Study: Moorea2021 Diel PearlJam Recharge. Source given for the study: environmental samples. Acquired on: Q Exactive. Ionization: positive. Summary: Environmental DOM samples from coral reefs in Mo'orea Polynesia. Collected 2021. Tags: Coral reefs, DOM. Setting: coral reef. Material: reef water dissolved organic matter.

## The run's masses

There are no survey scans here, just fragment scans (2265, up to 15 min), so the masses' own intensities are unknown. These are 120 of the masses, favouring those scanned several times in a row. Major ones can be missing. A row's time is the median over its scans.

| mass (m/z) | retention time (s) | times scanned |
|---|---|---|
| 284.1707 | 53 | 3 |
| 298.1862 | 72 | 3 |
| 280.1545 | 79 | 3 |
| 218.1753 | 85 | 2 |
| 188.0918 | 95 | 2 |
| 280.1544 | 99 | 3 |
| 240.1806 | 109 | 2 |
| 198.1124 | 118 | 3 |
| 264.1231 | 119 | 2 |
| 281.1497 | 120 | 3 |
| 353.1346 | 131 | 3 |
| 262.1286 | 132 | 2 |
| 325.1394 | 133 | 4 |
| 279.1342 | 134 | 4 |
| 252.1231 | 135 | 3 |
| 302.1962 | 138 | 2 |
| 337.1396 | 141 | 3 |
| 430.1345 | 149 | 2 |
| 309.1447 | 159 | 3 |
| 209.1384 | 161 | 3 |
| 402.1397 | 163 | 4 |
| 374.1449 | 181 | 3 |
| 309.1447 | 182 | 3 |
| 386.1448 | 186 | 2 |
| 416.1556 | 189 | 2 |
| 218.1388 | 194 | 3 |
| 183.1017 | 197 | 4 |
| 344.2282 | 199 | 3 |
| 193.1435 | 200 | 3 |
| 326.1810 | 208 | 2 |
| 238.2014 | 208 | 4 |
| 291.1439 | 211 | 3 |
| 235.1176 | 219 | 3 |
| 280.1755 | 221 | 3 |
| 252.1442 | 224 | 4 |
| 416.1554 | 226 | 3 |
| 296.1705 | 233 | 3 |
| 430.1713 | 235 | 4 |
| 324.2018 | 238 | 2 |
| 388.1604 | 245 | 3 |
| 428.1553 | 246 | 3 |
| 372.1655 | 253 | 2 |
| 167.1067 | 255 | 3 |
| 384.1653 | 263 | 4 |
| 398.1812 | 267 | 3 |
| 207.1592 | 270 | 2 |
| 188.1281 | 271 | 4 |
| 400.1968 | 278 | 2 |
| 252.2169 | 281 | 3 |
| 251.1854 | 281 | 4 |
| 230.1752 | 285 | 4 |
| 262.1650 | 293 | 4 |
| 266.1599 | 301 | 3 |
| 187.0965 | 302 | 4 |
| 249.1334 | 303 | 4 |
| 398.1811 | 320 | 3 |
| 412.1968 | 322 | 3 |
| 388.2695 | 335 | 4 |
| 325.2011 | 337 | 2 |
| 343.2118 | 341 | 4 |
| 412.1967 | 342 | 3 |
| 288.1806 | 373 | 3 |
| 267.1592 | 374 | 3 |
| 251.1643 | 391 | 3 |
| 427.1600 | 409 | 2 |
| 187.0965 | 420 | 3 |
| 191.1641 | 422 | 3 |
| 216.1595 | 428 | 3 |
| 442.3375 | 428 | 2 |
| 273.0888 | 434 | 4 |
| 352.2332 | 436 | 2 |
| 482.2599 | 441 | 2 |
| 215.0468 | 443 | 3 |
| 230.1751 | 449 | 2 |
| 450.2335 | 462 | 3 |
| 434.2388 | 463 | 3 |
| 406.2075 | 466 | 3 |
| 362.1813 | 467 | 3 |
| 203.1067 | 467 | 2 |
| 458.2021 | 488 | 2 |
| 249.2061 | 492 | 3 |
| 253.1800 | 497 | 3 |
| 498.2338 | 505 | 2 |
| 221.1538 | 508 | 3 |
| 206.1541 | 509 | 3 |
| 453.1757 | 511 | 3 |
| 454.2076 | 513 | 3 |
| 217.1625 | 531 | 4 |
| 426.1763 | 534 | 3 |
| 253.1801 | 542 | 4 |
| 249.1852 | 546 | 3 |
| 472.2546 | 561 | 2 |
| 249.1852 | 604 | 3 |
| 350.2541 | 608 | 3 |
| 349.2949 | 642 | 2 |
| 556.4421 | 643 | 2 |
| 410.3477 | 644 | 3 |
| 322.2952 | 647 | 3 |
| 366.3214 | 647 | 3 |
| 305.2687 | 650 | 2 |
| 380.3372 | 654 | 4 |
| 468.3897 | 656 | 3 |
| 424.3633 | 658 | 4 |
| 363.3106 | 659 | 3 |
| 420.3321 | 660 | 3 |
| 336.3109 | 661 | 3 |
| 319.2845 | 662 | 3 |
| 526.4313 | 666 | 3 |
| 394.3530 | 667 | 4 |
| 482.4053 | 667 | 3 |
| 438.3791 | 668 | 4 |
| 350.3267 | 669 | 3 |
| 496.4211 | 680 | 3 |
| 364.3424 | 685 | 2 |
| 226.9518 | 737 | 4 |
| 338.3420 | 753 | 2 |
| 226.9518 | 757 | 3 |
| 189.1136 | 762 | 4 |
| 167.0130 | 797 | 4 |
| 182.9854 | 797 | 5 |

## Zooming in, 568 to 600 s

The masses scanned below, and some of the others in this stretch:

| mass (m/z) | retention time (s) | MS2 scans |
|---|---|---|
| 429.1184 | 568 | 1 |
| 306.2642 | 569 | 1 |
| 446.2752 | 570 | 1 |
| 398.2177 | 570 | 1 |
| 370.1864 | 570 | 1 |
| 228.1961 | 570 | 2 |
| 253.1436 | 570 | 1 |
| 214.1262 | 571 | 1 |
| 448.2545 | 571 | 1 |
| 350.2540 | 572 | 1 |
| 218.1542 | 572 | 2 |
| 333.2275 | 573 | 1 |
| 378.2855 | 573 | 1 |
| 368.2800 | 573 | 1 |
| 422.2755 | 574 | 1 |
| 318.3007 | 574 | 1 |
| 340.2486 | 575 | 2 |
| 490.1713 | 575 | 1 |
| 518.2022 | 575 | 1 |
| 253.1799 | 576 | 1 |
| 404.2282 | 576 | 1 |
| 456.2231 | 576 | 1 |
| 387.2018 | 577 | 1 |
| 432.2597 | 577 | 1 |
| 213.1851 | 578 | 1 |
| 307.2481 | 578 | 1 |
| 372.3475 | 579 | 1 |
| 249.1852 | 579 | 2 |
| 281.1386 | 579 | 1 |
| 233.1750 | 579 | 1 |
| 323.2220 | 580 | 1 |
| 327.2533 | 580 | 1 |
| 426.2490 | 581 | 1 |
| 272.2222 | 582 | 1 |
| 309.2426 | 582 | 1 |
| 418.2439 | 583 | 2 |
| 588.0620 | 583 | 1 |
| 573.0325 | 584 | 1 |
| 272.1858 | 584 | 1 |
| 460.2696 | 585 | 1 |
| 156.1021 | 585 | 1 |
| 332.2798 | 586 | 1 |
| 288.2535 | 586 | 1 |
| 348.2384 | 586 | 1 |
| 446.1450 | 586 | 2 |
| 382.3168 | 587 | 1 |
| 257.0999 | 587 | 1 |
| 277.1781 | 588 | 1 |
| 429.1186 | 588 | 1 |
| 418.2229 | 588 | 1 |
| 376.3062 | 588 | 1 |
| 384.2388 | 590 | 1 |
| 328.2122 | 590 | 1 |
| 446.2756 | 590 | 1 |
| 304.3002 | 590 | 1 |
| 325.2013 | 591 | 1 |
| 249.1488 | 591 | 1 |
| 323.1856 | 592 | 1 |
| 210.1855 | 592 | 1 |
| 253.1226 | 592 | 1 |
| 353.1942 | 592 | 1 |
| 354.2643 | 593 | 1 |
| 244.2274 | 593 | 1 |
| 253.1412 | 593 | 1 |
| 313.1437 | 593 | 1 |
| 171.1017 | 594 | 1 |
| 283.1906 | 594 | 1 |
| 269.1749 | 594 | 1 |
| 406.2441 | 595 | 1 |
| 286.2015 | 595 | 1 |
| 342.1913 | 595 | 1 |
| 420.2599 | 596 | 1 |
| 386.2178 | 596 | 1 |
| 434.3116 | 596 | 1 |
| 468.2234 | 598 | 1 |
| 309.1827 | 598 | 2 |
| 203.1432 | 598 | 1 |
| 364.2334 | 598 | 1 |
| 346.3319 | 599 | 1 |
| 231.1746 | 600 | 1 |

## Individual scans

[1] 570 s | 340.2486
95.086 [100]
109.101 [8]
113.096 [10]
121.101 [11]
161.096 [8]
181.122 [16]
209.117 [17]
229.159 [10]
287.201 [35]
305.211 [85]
The ion is C19H34NO4+.
Peak assignments:
  305.211 = C19H29O3+ loss of H2O + NH3
  287.201 = C19H27O2+ loss of 2 H2O + NH3
  229.159 = C16H21O+
  209.117 = C12H17O3+ loss of C7H17NO
  181.122 = C11H17O2+ loss of C8H17NO2
  161.096 = C11H13O+
  121.101 = C9H13+
  113.096 = C7H13O+
  109.101 = C8H13+
  95.086 = C7H11+

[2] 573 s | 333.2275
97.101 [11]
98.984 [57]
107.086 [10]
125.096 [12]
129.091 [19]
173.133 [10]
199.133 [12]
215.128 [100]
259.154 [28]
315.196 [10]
Likely formula C17H32O6 ([M+H]+, ion C17H33O6+).
Peak assignments:
  259.154 = C13H23O5+ loss of C4H10O
  215.128 = C11H19O4+ loss of C6H14O2
  199.133 = C11H19O3+ loss of C6H14O3
  173.133 = C13H17+
  129.091 = C7H13O2+
  125.096 = C8H13O+
  107.086 = C8H11+
  97.101 = C7H13+

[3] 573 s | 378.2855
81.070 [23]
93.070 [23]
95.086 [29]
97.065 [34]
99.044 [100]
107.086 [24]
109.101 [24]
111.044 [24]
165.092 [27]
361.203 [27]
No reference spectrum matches. Tentative formulas, best first: C19H40NO6+ 0.72. Under C19H40NO6+: assigned ions: 165.092 C10H13O2+, 111.044 C6H7O2+, 109.101 C8H13+, 107.086 C8H11+, 99.044 C5H7O2+, 97.065 C6H9O+, 95.086 C7H11+, 93.070 C7H9+, 81.070 C6H9+.

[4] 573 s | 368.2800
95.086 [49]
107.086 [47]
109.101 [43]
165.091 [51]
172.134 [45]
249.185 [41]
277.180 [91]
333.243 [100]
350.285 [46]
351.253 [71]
The ion is C21H38NO4+.
Peak assignments:
  351.253 = C21H35O4+ loss of NH3
  333.243 = C21H33O3+ loss of H2O + NH3
  249.185 = C16H25O2+ loss of C5H13NO2
  172.134 = C9H18NO2+ loss of C12H20O2
  165.091 = C10H13O2+
  109.101 = C8H13+
  107.086 = C8H11+
  95.086 = C7H11+

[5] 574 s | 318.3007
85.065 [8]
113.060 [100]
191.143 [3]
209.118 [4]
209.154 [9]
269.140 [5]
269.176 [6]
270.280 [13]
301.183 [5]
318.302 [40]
Best ion formula, uncertain: C18H40NO3+.
Peak assignments:
  318.302 = precursor
  270.280 = C17H36NO+ loss of CH4O2
  113.060 = C6H9O2+
  85.065 = C5H9O+

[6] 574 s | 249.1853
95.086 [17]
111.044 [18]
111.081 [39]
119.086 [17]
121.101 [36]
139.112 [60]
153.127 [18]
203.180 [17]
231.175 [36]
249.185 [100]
The ion is C16H25O2+.
Peak assignments:
  249.185 = precursor
  231.175 = C16H23O+ loss of H2O
  203.180 = C15H23+ loss of CH2O2
  153.127 = C10H17O+ loss of C6H8O
  139.112 = C9H15O+ loss of C7H10O
  121.101 = C9H13+ loss of C7H12O2
  119.086 = C9H11+ loss of C7H14O2
  111.081 = C7H11O+ loss of C9H14O
  111.044 = C6H7O2+ loss of C10H18
  95.086 = C7H11+ loss of C9H14O2

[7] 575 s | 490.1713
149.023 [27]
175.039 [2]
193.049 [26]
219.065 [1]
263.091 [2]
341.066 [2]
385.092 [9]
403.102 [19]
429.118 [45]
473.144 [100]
Likely formula C24H24O10 ([M+NH4]+, ion C24H28NO10+).
Possible structures for C24H24O10 [M+NH4]+ (probability):
  0.22 O=C1OCCOCCOC(=O)c2ccc(cc2)C(=O)OCCOCCOC(=O)c2ccc1cc2
  0.13 O=C1OCCOCCOC(=O)c2cccc(c2)C(=O)OCCOCCOC(=O)c2cccc1c2
  0.05 O=C1OCCOCCOC(=O)c2ccccc2C(=O)OCCOCCOC(=O)c2ccccc21
  0.60 none of these
Peak assignments:
  473.144 = C24H25O10+ loss of NH3
  429.118 = C22H21O9+ loss of C2H7NO
  403.102 = C20H19O9+ loss of C4H9NO
  385.092 = C20H17O8+ loss of C4H11NO2
  193.049 = C10H9O4+
  149.023 = C8H5O3+

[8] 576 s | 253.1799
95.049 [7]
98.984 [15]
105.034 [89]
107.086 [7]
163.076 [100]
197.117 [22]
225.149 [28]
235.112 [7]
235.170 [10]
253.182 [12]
Likely formula C15H24O3 ([M+H]+, ion C15H25O3+).
Peak assignments:
  253.182 = precursor
  235.170 = C15H23O2+ loss of H2O
  225.149 = C13H21O3+ loss of C2H4
  197.117 = C11H17O3+ loss of C4H8
  107.086 = C8H11+ loss of C7H14O3
  105.034 = C7H5O+
  95.049 = C6H7O+ loss of C9H18O2

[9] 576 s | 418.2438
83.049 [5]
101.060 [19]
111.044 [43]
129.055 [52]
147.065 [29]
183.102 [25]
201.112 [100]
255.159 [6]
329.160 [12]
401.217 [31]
The ion is C20H36NO8+.
Peak assignments:
  401.217 = C20H33O8+ loss of NH3
  329.160 = C16H25O7+ loss of C4H11NO
  255.159 = C14H23O4+ loss of C6H13NO4
  201.112 = C10H17O4+
  183.102 = C10H15O3+
  147.065 = C6H11O4+
  129.055 = C6H9O3+
  111.044 = C6H7O2+
  101.060 = C5H9O2+
  83.049 = C5H7O+

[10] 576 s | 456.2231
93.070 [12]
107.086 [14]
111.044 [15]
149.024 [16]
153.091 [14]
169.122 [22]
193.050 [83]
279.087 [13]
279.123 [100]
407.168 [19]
Likely formula C22H30O9 ([M+NH4]+, ion C22H34NO9+).
Peak assignments:
  279.123 = C15H19O5+ loss of C7H15NO4
  279.087 = C14H15O6+ loss of C8H19NO3
  193.050 = C10H9O4+
  169.122 = C10H17O2+
  153.091 = C9H13O2+
  149.024 = C8H5O3+
  111.044 = C6H7O2+
  107.086 = C8H11+
  93.070 = C7H9+

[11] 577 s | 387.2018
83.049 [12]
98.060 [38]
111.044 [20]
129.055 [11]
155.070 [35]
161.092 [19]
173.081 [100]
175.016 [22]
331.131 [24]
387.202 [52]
Best ion formula, uncertain: C19H31O8+.
Peak assignments:
  387.202 = precursor
  173.081 = C8H13O4+
  155.070 = C8H11O3+
  129.055 = C6H9O3+
  111.044 = C6H7O2+
  83.049 = C5H7O+

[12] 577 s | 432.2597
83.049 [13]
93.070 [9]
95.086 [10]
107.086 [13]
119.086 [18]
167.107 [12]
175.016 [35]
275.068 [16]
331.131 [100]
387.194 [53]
Best ion formula, uncertain: C21H38NO8+. This ion alone may not settle the call. Much of the strong signal is not assigned to this ion.

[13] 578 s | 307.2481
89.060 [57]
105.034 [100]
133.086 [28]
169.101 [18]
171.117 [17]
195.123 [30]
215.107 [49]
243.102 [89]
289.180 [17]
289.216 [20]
Likely formula C16H34O5 ([M+H]+, ion C16H35O5+).

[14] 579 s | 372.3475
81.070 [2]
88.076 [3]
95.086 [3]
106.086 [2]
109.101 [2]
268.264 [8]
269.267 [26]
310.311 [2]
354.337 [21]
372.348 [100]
The ion is C22H46NO3+.
Peak assignments:
  372.348 = precursor
  354.337 = C22H44NO2+ loss of H2O
  310.311 = C20H40NO+ loss of C2H6O2
  268.264 = C17H34NO+ loss of C5H12O2
  109.101 = C8H13+
  106.086 = C4H12NO2+
  95.086 = C7H11+
  88.076 = C4H10NO+
  81.070 = C6H9+

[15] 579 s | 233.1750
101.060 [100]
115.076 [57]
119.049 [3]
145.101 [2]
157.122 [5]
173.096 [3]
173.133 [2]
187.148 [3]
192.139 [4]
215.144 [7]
Likely formula C12H24O4 ([M+H]+, ion C12H25O4+).
Peak assignments:
  157.122 = C9H17O2+ loss of C3H8O2
  115.076 = C6H11O2+ loss of C6H14O2
  101.060 = C5H9O2+ loss of C7H16O2

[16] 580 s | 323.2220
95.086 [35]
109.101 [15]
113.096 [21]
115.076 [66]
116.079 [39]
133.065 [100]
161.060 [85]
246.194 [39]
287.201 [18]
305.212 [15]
The ion is C19H31O4+.
Peak assignments:
  305.212 = C19H29O3+ loss of H2O
  287.201 = C19H27O2+ loss of 2 H2O
  161.060 = C10H9O2+
  133.065 = C9H9O+ loss of C10H22O3
  115.076 = C6H11O2+
  113.096 = C7H13O+
  109.101 = C8H13+
  95.086 = C7H11+

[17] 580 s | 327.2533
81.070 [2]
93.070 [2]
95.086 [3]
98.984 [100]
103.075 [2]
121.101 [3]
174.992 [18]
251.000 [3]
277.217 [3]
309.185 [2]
The ion is C19H35O4+. A better scan would help confirm this. Much of the strong signal is not assigned to this ion.

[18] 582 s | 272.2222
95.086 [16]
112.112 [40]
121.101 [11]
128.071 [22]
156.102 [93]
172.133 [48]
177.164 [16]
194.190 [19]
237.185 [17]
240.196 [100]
The ion is C15H30NO3+.
Peak assignments:
  240.196 = C14H26NO2+ loss of CH4O
  237.185 = C15H25O2+ loss of H2O + NH3
  194.190 = C13H24N+ loss of C2H6O3
  177.164 = C13H21+
  172.133 = C9H18NO2+ loss of C6H12O
  156.102 = C8H14NO2+ loss of C7H16O
  128.071 = C6H10NO2+ loss of C9H20O
  121.101 = C9H13+
  112.112 = C7H14N+ loss of C8H16O3
  95.086 = C7H11+ loss of C8H19NO3

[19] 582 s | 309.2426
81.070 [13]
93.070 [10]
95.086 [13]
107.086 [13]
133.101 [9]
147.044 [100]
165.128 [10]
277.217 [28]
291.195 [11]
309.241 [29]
The ion is C19H33O3+.

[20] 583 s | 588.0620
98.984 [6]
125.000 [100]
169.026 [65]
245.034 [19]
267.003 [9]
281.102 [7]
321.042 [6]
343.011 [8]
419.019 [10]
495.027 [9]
Best ion formula, uncertain: C16H36Cl4NO9P2+.
Possible structures for C16H32Cl4O9P2 [M+NH4]+ (probability):
  0.18 CC(Cl)COP(=O)(OCCOCCOP(=O)(OCC(C)Cl)OCC(C)Cl)OCC(C)Cl
  0.13 CC(CCl)OP(=O)(OCCOCCOP(=O)(OC(C)CCl)OC(C)CCl)OC(C)CCl
  0.69 none of these

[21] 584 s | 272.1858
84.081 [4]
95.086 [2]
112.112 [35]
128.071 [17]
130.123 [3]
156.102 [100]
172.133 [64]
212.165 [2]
The ion is C14H26NO4+. Class: Piperidines.
Peak assignments:
  172.133 = C9H18NO2+ loss of C5H8O2
  156.102 = C8H14NO2+ loss of C6H12O2
  128.071 = C6H10NO2+ loss of C8H16O2
  112.112 = C7H14N+ loss of C7H12O4

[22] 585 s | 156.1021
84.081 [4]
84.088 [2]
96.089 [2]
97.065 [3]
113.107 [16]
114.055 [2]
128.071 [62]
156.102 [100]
The ion is C8H14NO2+.
Peak assignments:
  156.102 = precursor
  128.071 = C6H10NO2+ loss of C2H4
  97.065 = C6H9O+ loss of C2H5NO
  84.081 = C5H10N+ loss of C3H4O2

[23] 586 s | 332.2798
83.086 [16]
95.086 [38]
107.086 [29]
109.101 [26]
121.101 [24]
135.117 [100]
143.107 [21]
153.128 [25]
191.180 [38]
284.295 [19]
Likely formula C18H34O4 ([M+NH4]+, ion C18H38NO4+).
Possible structures for C18H34O4 [M+NH4]+ (probability):
  0.29 CC(C)CC(C)(C#CC(C)(CC(C)C)OCCO)OCCO
  0.71 none of these
Peak assignments:
  153.128 = C10H17O+
  143.107 = C8H15O2+ loss of C10H23NO2
  135.117 = C10H15+
  121.101 = C9H13+
  109.101 = C8H13+
  107.086 = C8H11+
  95.086 = C7H11+
  83.086 = C6H11+

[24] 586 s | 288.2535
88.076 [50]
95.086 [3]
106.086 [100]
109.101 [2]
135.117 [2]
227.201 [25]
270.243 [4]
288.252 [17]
[M+H]+ of C16H33NO3: Lauryl diethanolamide, CCCCCCCCCCCC(=O)N(CCO)CCO, or an isomer much like it.
Peak assignments:
  288.252 = precursor
  227.201 = C14H27O2+ loss of C2H7NO
  106.086 = C4H12NO2+ loss of C12H22O
  88.076 = C4H10NO+

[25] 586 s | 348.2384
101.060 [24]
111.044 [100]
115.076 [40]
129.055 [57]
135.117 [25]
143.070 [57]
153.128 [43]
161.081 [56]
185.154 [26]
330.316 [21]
Likely formula C17H30O6 ([M+NH4]+, ion C17H34NO6+).
Peak assignments:
  185.154 = C11H21O2+ loss of C6H13NO4
  161.081 = C7H13O4+ loss of C10H21NO2
  153.128 = C10H17O+ loss of C7H17NO5
  143.070 = C7H11O3+
  135.117 = C10H15+
  129.055 = C6H9O3+
  115.076 = C6H11O2+
  111.044 = C6H7O2+
  101.060 = C5H9O2+

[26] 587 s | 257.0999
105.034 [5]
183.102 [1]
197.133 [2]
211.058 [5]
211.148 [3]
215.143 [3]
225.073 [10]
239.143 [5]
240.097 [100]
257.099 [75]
Likely formula C16H16OS ([M+H]+, ion C16H17OS+).
Possible structures for C16H16OS [M+H]+ (probability):
  0.04 3-ethyl-8-methyl-6H-benzo[c]thiochromene 5-oxide, CCc1ccc2c(c1)S(=O)Cc1cc(C)ccc1-2
  0.03 2,9,9-trimethylthioxanthene 10-oxide, Cc1ccc2c(c1)C(C)(C)c1ccccc1S2=O
  0.03 CCc1ccc2c(c1)S(=O)c1cc(CC)ccc1-2 (in silico)
  0.90 none of these
Peak assignments:
  257.099 = precursor
  240.097 = C16H16S+•
  225.073 = C15H13S+ loss of CH4O
  211.058 = C14H11S+ loss of C2H6O
  105.034 = C7H5O+ loss of C9H12S

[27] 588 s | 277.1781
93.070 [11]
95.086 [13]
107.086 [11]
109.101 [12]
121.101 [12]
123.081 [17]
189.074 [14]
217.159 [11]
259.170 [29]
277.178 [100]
Likely formula C15H26O3 ([M+Na]+, ion C15H26NaO3+). This ion alone may not settle the call.
Peak assignments:
  277.178 = precursor
  217.159 = C15H21O+
  123.081 = C8H11O+ loss of C7H15NaO2
  121.101 = C9H13+ loss of C6H13NaO3
  109.101 = C8H13+ loss of C7H13NaO3
  107.086 = C8H11+ loss of C7H15NaO3
  95.086 = C7H11+ loss of C8H15NaO3
  93.070 = C7H9+ loss of C8H17NaO3

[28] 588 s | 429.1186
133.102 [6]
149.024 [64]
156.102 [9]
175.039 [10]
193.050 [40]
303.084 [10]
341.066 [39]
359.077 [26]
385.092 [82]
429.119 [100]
Likely formula C22H20O9 ([M+H]+, ion C22H21O9+). Class: Carboxylic acids and derivatives.
Possible structures for C22H20O9 [M+H]+ (probability):
  0.27 O=C1OCCOCCOC(=O)c2cccc(c2)C(=O)OCCOC(=O)c2cccc1c2
  0.27 O=C1OCCOCCOC(=O)c2ccc(cc2)C(=O)OCCOC(=O)c2ccc1cc2
  0.46 none of these
Peak assignments:
  429.119 = precursor
  385.092 = C20H17O8+ loss of C2H4O
  359.077 = C18H15O8+ loss of C4H6O
  341.066 = C18H13O7+ loss of C4H8O2
  193.050 = C10H9O4+
  175.039 = C10H7O3+
  149.024 = C8H5O3+
  133.102 = C10H13+

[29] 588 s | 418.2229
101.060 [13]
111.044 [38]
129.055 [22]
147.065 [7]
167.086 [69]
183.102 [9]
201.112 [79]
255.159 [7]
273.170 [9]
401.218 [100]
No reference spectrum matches. No confident formula. Low-mass fragments fit 147.065 C6H11O4+, 129.055 C6H9O3+, 111.044 C6H7O2+, 101.060 C5H9O2+.

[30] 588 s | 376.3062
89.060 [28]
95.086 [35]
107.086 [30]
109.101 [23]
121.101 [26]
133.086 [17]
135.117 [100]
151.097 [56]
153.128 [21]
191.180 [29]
Likely formula C20H38O5 ([M+NH4]+, ion C20H42NO5+).
Peak assignments:
  191.180 = C14H23+
  153.128 = C10H17O+
  151.097 = C6H15O4+
  135.117 = C10H15+
  121.101 = C9H13+
  109.101 = C8H13+
  107.086 = C8H11+
  95.086 = C7H11+

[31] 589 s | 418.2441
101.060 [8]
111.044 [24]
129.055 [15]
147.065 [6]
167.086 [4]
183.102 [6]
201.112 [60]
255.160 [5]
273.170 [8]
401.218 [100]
The ion is C20H36NO8+.
Peak assignments:
  401.218 = C20H33O8+ loss of NH3
  273.170 = C14H25O5+ loss of C6H11NO3
  255.160 = C14H23O4+ loss of C6H13NO4
  201.112 = C10H17O4+
  183.102 = C10H15O3+
  167.086 = C13H11+
  147.065 = C6H11O4+
  129.055 = C6H9O3+
  111.044 = C6H7O2+
  101.060 = C5H9O2+

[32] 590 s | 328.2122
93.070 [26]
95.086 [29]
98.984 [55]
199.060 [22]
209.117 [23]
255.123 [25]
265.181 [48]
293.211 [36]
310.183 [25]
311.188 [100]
Likely formula C17H26O5 ([M+NH4]+, ion C17H30NO5+).
Peak assignments:
  265.181 = C16H25O3+ loss of CH5NO2
  255.123 = C13H19O5+ loss of C4H11N
  209.117 = C12H17O3+ loss of C5H13NO2
  199.060 = C9H11O5+ loss of C8H19N
  95.086 = C7H11+
  93.070 = C7H9+

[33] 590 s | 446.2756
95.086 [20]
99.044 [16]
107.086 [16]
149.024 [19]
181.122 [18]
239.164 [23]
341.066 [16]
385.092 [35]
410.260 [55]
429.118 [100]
Best ion formula, uncertain: C22H40NO8+. This ion alone may not settle the call.
Peak assignments:
  239.164 = C14H23O3+
  181.122 = C11H17O2+
  149.024 = C8H5O3+
  107.086 = C8H11+
  99.044 = C5H7O2+
  95.086 = C7H11+

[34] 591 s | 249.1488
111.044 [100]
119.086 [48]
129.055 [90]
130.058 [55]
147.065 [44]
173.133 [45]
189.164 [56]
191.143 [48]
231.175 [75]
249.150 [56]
The ion is C15H21O3+.
Peak assignments:
  249.150 = precursor
  191.143 = C13H19O+ loss of C2H2O2
  173.133 = C13H17+ loss of C2H4O3
  129.055 = C6H9O3+ loss of C9H12
  119.086 = C9H11+ loss of C6H10O3
  111.044 = C6H7O2+ loss of C9H14O

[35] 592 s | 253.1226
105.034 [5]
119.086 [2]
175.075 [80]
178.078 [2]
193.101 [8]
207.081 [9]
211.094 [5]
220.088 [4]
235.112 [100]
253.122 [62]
Likely formula C17H16O2 ([M+H]+, ion C17H17O2+).
Peak assignments:
  253.122 = precursor
  235.112 = C17H15O+ loss of H2O
  207.081 = C15H11O+ loss of C2H6O
  193.101 = C15H13+ loss of C2H4O2
  175.075 = C11H11O2+ loss of C6H6
  105.034 = C7H5O+ loss of C10H12O

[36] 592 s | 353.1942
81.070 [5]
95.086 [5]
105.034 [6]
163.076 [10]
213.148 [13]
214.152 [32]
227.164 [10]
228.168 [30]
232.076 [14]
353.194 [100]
Best ion formula, uncertain: C17H30NaO6+. This ion alone may not settle the call.

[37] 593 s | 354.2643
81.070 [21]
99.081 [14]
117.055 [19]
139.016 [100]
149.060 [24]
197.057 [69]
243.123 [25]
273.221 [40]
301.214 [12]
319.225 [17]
Likely formula C20H32O4 ([M+NH4]+, ion C20H36NO4+).

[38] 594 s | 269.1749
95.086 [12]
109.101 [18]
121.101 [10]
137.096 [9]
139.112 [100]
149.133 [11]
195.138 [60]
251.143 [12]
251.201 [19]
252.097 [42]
The ion is C15H25O4+. This ion alone may not settle the call.
Peak assignments:
  195.138 = C12H19O2+ loss of C3H6O2
  149.133 = C11H17+ loss of C4H8O4
  139.112 = C9H15O+ loss of C6H10O3
  137.096 = C9H13O+ loss of C6H12O3
  121.101 = C9H13+ loss of C6H12O4
  109.101 = C8H13+ loss of C7H12O4
  95.086 = C7H11+ loss of C8H14O4

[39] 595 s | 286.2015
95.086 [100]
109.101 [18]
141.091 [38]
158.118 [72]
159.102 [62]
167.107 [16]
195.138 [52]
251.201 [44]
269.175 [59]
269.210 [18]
The ion is C15H28NO4+.
Peak assignments:
  269.175 = C15H25O4+ loss of NH3
  195.138 = C12H19O2+ loss of C3H9NO2
  167.107 = C10H15O2+ loss of C5H13NO2
  159.102 = C8H15O3+ loss of C7H13NO
  158.118 = C8H16NO2+ loss of C7H12O2
  141.091 = C8H13O2+ loss of C7H15NO2
  109.101 = C8H13+ loss of C7H15NO4
  95.086 = C7H11+ loss of C8H17NO4

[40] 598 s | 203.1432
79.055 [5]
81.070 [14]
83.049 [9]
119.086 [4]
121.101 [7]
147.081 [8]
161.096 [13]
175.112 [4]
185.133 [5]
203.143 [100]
The ion is C14H19O+.
Peak assignments:
  203.143 = precursor
  185.133 = C14H17+ loss of H2O
  175.112 = C12H15O+ loss of C2H4
  161.096 = C11H13O+ loss of C3H6
  147.081 = C10H11O+ loss of C4H8
  121.101 = C9H13+ loss of C5H6O
  119.086 = C9H11+ loss of C5H8O
  83.049 = C5H7O+ loss of C9H12
  81.070 = C6H9+ loss of C8H10O
  79.055 = C6H7+ loss of C8H12O

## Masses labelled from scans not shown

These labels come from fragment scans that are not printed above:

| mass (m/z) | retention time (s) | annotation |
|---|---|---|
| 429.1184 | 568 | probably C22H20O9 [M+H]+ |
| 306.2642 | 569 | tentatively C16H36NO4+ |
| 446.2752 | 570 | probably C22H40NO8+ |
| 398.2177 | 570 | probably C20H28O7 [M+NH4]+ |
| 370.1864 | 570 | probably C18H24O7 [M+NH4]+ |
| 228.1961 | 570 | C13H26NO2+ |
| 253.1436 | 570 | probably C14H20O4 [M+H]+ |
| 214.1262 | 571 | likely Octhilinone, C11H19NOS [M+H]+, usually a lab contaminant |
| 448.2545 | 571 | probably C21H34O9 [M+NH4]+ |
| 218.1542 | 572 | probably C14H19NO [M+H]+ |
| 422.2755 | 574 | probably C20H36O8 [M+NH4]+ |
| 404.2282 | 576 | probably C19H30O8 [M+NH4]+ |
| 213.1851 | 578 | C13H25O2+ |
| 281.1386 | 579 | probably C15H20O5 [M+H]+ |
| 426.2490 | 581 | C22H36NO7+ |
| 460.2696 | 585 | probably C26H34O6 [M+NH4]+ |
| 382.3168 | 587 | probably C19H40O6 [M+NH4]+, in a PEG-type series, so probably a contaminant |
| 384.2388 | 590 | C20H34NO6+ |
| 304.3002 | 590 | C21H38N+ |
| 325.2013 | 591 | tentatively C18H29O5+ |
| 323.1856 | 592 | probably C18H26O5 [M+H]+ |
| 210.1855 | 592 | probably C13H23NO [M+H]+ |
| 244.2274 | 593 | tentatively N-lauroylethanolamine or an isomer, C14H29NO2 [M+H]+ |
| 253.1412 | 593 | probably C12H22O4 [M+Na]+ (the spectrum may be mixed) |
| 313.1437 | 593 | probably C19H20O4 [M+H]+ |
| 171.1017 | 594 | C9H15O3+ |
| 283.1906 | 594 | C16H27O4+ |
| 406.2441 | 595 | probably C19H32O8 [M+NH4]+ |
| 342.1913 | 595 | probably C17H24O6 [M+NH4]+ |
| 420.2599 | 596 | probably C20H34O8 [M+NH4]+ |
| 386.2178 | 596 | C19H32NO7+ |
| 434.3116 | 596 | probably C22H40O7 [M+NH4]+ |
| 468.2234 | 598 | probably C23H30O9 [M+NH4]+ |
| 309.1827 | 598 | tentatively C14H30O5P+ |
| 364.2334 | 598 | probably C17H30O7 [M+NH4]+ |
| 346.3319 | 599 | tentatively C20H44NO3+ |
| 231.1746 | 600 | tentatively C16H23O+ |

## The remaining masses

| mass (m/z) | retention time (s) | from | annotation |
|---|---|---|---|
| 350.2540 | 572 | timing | probably [M+NH4]+ of the molecule that gives 333.2275 (C17H32O6) |
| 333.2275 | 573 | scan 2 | probably C17H32O6 [M+H]+ |
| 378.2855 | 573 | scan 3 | unknown |
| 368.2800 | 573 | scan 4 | C21H38NO4+ |
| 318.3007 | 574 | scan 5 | tentatively C18H40NO3+ |
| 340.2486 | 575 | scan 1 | C19H34NO4+ |
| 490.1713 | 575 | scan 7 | probably C24H24O10 [M+NH4]+ |
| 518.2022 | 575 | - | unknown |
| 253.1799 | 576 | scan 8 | probably C15H24O3 [M+H]+ |
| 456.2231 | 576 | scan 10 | probably C22H30O9 [M+NH4]+ |
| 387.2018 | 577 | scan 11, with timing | probably [M+H]+ of the molecule that gives 404.2282 (C19H30O8) |
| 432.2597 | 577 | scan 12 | tentatively C21H38NO8+ (the spectrum may be mixed) |
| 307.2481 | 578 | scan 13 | probably C16H34O5 [M+H]+ |
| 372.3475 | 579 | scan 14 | C22H46NO3+ |
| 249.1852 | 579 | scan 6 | C16H25O2+ |
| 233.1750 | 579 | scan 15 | probably C12H24O4 [M+H]+ |
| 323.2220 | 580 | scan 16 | C19H31O4+ |
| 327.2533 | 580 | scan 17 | probably C19H35O4+ (the spectrum may be mixed) |
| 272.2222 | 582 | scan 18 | C15H30NO3+ |
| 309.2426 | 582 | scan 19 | probably C19H33O3+ |
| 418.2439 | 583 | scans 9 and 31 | C20H36NO8+ |
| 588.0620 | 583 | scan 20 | tentatively C16H36Cl4NO9P2+ |
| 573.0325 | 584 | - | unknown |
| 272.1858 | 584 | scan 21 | C14H26NO4+ |
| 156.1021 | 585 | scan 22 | C8H14NO2+ |
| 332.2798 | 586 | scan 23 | probably C18H34O4 [M+NH4]+ |
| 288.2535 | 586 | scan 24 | Lauryl diethanolamide or an isomer, C16H33NO3 [M+H]+, usually a lab contaminant |
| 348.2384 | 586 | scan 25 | probably C17H30O6 [M+NH4]+ |
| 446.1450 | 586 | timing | probably [M+NH4]+ of the molecule that gives 429.1186 (C22H20O9) |
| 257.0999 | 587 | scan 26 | probably C16H16OS [M+H]+ |
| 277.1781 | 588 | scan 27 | probably C15H26O3 [M+Na]+ |
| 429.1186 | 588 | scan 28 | probably C22H20O9 [M+H]+ |
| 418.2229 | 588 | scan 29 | unknown |
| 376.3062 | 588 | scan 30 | probably C20H38O5 [M+NH4]+ |
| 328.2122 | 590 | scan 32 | probably C17H26O5 [M+NH4]+ |
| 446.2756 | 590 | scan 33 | tentatively C22H40NO8+ |
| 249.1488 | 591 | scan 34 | C15H21O3+ |
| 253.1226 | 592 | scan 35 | probably C17H16O2 [M+H]+ |
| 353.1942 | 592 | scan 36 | tentatively C17H30NaO6+ |
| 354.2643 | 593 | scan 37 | probably C20H32O4 [M+NH4]+ |
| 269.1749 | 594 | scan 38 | probably C15H25O4+ |
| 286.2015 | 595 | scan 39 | C15H28NO4+ |
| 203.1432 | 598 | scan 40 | C14H19O+ |

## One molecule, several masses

- At 573 s, 2 masses probably come from one molecule, C17H32O6: 333.2275 [M+H]+ and 350.2540 [M+NH4]+.
- At 576 s, 2 masses probably come from one molecule, C19H30O8: 404.2282 [M+NH4]+ and 387.2018 [M+H]+.
- At 588 s, 2 masses probably come from one molecule, C22H20O9: 429.1186 [M+H]+ and 446.1450 [M+NH4]+.